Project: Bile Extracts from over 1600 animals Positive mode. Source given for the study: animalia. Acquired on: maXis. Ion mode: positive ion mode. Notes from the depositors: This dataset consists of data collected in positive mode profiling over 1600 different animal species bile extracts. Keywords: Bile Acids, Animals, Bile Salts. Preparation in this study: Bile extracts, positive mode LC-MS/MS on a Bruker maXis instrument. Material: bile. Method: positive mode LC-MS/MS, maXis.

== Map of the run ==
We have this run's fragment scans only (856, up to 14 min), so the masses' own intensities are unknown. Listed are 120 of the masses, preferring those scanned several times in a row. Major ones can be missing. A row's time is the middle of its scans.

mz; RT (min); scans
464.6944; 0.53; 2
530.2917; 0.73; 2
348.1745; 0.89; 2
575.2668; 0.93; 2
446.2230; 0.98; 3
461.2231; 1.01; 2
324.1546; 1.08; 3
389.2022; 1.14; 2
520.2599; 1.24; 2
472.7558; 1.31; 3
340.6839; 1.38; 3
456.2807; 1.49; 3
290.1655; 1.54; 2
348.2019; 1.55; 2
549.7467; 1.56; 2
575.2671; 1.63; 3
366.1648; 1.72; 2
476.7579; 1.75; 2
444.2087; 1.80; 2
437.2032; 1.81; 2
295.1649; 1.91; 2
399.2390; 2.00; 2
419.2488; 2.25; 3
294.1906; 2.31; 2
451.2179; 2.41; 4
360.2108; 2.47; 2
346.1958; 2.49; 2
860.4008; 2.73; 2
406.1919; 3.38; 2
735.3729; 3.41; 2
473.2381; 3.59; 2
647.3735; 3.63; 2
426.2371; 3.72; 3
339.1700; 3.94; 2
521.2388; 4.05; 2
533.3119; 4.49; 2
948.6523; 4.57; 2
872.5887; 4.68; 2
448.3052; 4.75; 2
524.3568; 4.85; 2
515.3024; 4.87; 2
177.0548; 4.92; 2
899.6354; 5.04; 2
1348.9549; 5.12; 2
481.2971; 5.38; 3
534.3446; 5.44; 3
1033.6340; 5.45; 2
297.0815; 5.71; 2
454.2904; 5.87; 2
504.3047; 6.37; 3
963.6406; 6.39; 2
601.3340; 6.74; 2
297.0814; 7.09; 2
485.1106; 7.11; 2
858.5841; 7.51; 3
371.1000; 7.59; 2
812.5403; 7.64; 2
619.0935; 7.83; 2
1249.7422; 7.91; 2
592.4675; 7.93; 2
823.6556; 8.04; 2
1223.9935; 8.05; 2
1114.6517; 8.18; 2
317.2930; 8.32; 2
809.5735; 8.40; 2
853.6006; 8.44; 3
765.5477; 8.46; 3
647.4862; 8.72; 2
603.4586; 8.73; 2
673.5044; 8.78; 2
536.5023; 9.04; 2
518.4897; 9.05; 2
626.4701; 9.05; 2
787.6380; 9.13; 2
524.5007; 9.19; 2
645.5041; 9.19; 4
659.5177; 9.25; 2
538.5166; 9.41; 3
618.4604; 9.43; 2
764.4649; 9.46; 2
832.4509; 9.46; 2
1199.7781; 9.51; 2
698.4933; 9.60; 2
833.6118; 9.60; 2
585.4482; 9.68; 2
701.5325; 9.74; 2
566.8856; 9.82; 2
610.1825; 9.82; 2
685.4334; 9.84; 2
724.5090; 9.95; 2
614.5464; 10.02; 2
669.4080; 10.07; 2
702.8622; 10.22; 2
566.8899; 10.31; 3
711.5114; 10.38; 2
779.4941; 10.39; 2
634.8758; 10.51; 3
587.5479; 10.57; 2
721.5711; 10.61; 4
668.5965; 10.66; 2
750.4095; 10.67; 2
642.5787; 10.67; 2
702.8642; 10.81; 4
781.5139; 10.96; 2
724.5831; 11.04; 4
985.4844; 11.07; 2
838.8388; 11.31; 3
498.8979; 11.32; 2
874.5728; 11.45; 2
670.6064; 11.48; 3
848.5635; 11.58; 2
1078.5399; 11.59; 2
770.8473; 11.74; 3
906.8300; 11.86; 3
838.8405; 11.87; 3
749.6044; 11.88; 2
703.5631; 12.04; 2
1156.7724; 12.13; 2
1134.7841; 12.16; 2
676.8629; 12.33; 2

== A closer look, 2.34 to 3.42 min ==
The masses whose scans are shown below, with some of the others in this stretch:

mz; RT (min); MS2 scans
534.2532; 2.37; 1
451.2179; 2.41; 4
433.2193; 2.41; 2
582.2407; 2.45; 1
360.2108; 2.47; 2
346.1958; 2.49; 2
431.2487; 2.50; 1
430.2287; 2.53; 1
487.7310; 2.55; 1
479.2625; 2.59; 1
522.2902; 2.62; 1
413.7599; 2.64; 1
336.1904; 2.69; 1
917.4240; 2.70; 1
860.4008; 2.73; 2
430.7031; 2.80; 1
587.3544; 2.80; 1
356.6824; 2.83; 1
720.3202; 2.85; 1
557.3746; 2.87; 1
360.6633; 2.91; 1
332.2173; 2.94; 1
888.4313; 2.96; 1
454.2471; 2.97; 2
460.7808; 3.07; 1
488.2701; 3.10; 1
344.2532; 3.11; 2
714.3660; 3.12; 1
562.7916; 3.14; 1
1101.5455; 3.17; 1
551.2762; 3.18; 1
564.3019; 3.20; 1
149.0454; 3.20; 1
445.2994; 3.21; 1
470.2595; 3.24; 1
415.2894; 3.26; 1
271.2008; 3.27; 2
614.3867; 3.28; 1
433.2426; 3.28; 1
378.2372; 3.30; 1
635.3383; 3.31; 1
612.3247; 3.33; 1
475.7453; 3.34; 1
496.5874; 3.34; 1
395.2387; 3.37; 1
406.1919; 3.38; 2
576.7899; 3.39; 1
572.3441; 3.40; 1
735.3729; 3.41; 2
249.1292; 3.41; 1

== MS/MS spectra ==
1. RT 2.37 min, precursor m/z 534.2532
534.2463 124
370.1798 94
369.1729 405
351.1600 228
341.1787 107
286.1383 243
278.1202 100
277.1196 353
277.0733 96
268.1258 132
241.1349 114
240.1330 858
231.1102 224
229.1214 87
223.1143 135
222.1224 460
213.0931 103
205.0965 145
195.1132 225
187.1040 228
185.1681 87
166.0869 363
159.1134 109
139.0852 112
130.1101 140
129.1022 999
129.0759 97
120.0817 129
Ion formula probably C25H36N5O8+.
Assigned peaks: 369.1729 C23H21N4O+; 351.1600 C22H23O4+; 286.1383 C12H20N3O5+; 277.1196 C14H17N2O4+; 268.1258 C7H18N5O6+; 240.1330 C11H18N3O3+; 229.1214 C15H17O2+; 222.1224 C11H16N3O2+; 205.0965 C11H13N2O2+; 195.1132 C10H15N2O2+; 166.0869 C9H12NO2+; 159.1134 C7H15N2O2+; 129.1022 C6H13N2O+; 129.0759 C4H9N4O+; 120.0817 C8H10N+

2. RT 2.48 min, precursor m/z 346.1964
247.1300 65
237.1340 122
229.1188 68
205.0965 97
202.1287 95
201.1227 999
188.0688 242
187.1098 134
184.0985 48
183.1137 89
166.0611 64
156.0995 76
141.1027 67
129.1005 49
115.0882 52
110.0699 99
C15H28N3O6+; most likely C15H27N3O6 as [M+H]+. No structure assigned.
Assigned peaks: 247.1300 C10H19N2O5+ loss of C5H9NO; 237.1340 C10H21O6+; 229.1188 C10H17N2O4+; 201.1227 C9H17N2O3+; 188.0688 C11H10NO2+; 183.1137 C9H15N2O2+; 166.0611 C7H8N3O2+; 141.1027 C7H13N2O+; 110.0699 C5H8N3+

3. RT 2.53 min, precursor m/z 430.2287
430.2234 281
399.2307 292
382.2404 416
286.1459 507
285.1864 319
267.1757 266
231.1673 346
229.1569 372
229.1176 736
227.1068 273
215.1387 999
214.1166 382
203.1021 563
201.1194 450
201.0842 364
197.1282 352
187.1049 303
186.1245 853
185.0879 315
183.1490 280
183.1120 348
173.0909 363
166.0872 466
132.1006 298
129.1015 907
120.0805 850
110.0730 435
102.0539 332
Ion formula probably C21H33N3NaO5+. Another ion of the same compound would help confirm this.
Assigned peaks: 285.1864 C19H25O2+; 267.1757 C19H23O+; 229.1176 C10H17N2O4+; 227.1068 C15H15O2+; 203.1021 C8H15N2O4+; 201.1194 C7H18N2NaO3+; 201.0842 C6H14N2NaO4+; 187.1049 C6H16N2NaO3+; 183.1490 C10H19N2O+; 183.1120 C9H15N2O2+; 166.0872 C9H12NO2+; 132.1006 C6H14NO2+; 129.1015 C6H13N2O+; 120.0805 C8H10N+; 102.0539 C4H8NO2+

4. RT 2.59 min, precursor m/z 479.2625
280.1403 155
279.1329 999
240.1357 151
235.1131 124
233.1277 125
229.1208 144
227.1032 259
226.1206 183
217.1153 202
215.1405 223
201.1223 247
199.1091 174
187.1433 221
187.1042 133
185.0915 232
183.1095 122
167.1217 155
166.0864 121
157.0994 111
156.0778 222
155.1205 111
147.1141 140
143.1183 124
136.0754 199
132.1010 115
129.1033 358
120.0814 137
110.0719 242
Fragments with one fitting formula: 129.1033 C6H13N2O+, 120.0814 C8H10N+.

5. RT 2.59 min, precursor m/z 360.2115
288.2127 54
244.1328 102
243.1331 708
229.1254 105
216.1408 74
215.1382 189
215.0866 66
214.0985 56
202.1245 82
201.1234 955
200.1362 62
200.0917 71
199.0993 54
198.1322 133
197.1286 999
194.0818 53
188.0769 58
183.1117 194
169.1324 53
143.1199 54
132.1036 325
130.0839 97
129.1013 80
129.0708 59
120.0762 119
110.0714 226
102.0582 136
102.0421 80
C16H30N3O6+; most likely C16H29N3O6 as [M+H]+. No structure assigned.
Assigned peaks: 244.1328 C15H18NO2+; 243.1331 C11H19N2O4+; 215.1382 C10H19N2O3+; 201.1234 C9H17N2O3+; 200.0917 C9H14NO4+; 197.1286 C10H17N2O2+; 194.0818 C10H12NO3+; 183.1117 C9H15N2O2+; 169.1324 C9H17N2O+; 129.1013 C6H13N2O+; 129.0708 C10H9+; 120.0762 C3H10N3O2+; 110.0714 C5H8N3+

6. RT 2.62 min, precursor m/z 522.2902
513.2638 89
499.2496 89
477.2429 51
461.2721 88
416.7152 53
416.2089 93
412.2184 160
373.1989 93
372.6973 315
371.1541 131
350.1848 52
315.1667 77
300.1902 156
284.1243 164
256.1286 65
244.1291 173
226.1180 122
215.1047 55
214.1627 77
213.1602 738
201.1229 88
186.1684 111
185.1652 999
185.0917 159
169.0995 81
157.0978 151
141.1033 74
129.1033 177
Fragments with one fitting formula: 141.1033 C7H13N2O+, 129.1033 C6H13N2O+.

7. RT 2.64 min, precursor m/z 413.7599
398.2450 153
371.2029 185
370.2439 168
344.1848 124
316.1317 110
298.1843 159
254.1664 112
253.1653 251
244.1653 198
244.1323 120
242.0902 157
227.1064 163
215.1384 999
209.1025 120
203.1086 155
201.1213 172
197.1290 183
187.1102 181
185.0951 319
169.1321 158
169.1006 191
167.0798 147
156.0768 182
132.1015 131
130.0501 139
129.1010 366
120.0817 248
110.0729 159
Fragments with one fitting formula: 130.0501 C5H8NO3+, 120.0817 C8H10N+.

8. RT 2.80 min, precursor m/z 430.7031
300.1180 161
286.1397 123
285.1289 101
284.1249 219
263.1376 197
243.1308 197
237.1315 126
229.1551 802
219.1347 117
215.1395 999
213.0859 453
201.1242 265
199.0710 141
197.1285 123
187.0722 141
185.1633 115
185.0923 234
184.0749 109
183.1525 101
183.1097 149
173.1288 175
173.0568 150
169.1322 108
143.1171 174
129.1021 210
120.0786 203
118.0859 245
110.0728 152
Fragments with one fitting formula: 118.0859 C5H12NO2+.

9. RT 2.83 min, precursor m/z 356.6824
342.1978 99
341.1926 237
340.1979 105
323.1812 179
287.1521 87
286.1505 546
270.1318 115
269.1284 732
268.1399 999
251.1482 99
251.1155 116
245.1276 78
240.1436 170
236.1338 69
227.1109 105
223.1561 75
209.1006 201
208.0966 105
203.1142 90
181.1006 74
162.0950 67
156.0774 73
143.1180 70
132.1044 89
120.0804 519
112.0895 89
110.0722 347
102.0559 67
Fragments with one fitting formula: 120.0804 C8H10N+, 102.0559 C4H8NO2+.

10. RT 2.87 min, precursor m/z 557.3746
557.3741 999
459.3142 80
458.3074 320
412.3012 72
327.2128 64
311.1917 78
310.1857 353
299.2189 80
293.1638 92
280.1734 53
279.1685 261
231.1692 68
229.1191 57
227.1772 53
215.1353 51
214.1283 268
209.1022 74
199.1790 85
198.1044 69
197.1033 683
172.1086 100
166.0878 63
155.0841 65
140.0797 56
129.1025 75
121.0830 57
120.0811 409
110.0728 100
Fragments with one fitting formula: 120.0811 C8H10N+.

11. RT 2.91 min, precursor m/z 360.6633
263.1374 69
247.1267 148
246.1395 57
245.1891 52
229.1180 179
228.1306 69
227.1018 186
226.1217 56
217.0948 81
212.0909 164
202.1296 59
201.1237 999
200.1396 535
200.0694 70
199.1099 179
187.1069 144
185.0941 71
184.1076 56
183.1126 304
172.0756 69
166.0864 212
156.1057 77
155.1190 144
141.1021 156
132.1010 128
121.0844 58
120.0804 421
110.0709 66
Fragments with one fitting formula: 155.1190 C8H15N2O+, 120.0804 C8H10N+.

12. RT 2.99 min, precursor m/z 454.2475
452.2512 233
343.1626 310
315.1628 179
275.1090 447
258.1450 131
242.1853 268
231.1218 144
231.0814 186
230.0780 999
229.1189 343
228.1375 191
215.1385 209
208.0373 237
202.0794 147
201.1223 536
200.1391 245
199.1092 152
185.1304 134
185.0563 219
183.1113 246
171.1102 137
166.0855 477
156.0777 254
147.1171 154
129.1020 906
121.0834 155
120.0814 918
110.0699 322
Fragments with one fitting formula: 147.1171 C11H15+, 120.0814 C8H10N+.

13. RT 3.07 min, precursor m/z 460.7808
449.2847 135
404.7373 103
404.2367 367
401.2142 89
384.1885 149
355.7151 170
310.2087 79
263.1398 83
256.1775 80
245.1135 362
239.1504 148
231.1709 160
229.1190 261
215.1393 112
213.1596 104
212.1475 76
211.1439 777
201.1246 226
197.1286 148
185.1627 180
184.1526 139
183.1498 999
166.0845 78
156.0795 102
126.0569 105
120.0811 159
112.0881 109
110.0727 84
Fragments with one fitting formula: 120.0811 C8H10N+.

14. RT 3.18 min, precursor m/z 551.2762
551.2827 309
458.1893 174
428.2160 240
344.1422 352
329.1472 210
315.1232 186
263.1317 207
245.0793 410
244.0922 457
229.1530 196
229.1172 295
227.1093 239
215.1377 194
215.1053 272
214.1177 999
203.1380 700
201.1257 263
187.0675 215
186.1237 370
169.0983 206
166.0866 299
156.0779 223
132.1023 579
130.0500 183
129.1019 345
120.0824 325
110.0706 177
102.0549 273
Ion formula probably C25H39N6O8+. This spectrum alone may not be enough to confirm it.
Ranked candidates for C25H38N6O8 [M+H]+: CC(C)CC(N)C(=O)NC(CCC(N)=O)C(=O)NCC(=O)NC(Cc1ccccc1)C(=O)NC(CO)C(=O)O (in silico): 0.10; something else: 0.90
Assigned peaks: 551.2827 C25H39N6O8+ (precursor); 458.1893 C23H28N3O7+; 344.1422 C14H22N3O7+; 244.0922 C9H14N3O5+; 229.1172 C10H17N2O4+; 215.1377 C10H19N2O3+; 214.1177 C9H16N3O3+; 203.1380 C9H19N2O3+; 186.1237 C8H16N3O2+; 169.0983 C8H13N2O2+; 166.0866 C9H12NO2+; 132.1023 C6H14NO2+; 130.0500 C5H8NO3+; 129.1019 C6H13N2O+; 110.0706 C5H8N3+; 102.0549 C4H8NO2+

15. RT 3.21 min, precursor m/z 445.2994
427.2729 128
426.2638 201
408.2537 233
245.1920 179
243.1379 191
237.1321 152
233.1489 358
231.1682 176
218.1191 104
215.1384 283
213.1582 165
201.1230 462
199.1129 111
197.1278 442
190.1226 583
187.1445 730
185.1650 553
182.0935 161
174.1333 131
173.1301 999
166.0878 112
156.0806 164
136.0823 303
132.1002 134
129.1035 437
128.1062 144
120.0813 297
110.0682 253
Fragments with one fitting formula: 156.0806 C11H10N+, 120.0813 C8H10N+.

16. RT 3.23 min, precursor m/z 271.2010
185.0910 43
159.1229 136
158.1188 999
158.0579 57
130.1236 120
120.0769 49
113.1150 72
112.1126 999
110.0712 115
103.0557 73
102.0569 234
Ion formula probably C14H27N2O3+. Another ion of the same compound would help confirm this.

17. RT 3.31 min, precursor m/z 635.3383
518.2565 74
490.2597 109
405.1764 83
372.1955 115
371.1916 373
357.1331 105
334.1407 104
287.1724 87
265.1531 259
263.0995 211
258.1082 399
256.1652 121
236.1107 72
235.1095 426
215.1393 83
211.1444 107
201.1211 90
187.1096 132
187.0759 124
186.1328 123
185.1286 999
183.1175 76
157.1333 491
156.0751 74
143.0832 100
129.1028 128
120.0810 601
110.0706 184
Fragments with one fitting formula: 129.1028 C6H13N2O+, 120.0810 C8H10N+.

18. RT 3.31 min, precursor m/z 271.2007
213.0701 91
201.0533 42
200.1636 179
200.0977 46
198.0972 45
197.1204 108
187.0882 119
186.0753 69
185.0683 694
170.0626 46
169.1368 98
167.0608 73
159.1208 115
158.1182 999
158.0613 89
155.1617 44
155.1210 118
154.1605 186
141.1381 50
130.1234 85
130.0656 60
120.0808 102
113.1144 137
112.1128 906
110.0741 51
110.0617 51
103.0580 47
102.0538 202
Fragments with one fitting formula: 158.1182 C8H16NO2+, 141.1381 C8H17N2+, 130.1234 C7H16NO+, 112.1128 C7H14N+, 102.0538 C4H8NO2+.

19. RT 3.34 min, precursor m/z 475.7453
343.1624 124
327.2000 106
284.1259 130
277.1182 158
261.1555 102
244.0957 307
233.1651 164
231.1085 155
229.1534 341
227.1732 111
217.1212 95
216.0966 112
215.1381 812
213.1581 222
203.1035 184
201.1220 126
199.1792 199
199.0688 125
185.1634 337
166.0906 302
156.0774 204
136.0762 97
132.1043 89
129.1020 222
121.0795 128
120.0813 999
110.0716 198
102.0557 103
Fragments with one fitting formula: 136.0762 C8H10NO+, 120.0813 C8H10N+, 102.0557 C4H8NO2+.

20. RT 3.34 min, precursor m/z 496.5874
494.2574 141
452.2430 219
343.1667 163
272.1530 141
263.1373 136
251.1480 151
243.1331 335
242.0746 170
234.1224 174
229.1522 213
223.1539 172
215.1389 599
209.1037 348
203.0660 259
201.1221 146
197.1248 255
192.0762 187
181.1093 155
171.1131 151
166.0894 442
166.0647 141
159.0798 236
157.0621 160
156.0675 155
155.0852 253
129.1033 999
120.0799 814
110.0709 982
Fragments with one fitting formula: 155.0852 C12H11+, 129.1033 C6H13N2O+.

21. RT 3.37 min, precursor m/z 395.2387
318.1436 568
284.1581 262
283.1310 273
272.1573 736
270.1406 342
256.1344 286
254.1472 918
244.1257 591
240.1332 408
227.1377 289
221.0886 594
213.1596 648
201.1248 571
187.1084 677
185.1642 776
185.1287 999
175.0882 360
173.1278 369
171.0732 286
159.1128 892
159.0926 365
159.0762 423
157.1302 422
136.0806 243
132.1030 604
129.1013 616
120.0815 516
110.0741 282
Fragments with one fitting formula: 132.1030 C6H14NO2+, 120.0815 C8H10N+.

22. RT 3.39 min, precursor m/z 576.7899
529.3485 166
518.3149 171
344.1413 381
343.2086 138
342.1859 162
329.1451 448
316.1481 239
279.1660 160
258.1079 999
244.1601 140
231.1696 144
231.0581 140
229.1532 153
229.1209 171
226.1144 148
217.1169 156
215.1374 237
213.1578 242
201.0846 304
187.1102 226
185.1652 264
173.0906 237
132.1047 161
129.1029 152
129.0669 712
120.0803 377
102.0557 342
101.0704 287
Fragments with one fitting formula: 129.1029 C6H13N2O+, 120.0803 C8H10N+, 102.0557 C4H8NO2+, 101.0704 C4H9N2O+.

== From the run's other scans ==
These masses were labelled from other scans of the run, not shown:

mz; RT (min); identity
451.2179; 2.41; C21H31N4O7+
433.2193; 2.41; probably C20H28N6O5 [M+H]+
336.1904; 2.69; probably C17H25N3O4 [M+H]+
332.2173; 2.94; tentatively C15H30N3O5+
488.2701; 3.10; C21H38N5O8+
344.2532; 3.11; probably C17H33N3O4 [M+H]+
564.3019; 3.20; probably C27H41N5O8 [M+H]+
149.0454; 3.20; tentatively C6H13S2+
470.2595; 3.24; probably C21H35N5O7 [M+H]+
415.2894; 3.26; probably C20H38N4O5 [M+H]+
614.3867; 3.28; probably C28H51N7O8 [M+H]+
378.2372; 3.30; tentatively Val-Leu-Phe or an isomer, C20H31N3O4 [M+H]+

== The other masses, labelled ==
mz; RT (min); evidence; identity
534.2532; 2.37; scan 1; tentatively C25H36N5O8+
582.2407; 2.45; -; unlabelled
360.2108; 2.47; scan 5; probably C16H29N3O6 [M+H]+
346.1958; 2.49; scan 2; probably C15H27N3O6 [M+H]+
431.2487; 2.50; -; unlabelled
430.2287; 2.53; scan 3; tentatively C21H33N3NaO5+
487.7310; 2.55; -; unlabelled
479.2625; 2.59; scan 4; unlabelled
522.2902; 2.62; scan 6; unlabelled
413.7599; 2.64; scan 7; unlabelled
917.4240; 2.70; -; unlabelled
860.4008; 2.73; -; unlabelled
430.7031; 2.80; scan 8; unlabelled
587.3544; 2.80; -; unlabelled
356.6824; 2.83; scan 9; unlabelled
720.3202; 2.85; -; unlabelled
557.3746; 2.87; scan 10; unlabelled
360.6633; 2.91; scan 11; unlabelled
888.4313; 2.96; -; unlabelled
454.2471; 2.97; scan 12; unlabelled
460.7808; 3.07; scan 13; unlabelled
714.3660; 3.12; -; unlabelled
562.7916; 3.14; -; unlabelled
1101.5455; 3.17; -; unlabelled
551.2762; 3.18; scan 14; tentatively C25H39N6O8+
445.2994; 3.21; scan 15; unlabelled
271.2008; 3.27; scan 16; tentatively C14H27N2O3+
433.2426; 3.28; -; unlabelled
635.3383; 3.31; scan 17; unlabelled
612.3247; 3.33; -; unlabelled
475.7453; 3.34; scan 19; unlabelled
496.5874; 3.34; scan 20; unlabelled
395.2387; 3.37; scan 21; unlabelled
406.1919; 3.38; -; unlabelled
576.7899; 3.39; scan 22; unlabelled
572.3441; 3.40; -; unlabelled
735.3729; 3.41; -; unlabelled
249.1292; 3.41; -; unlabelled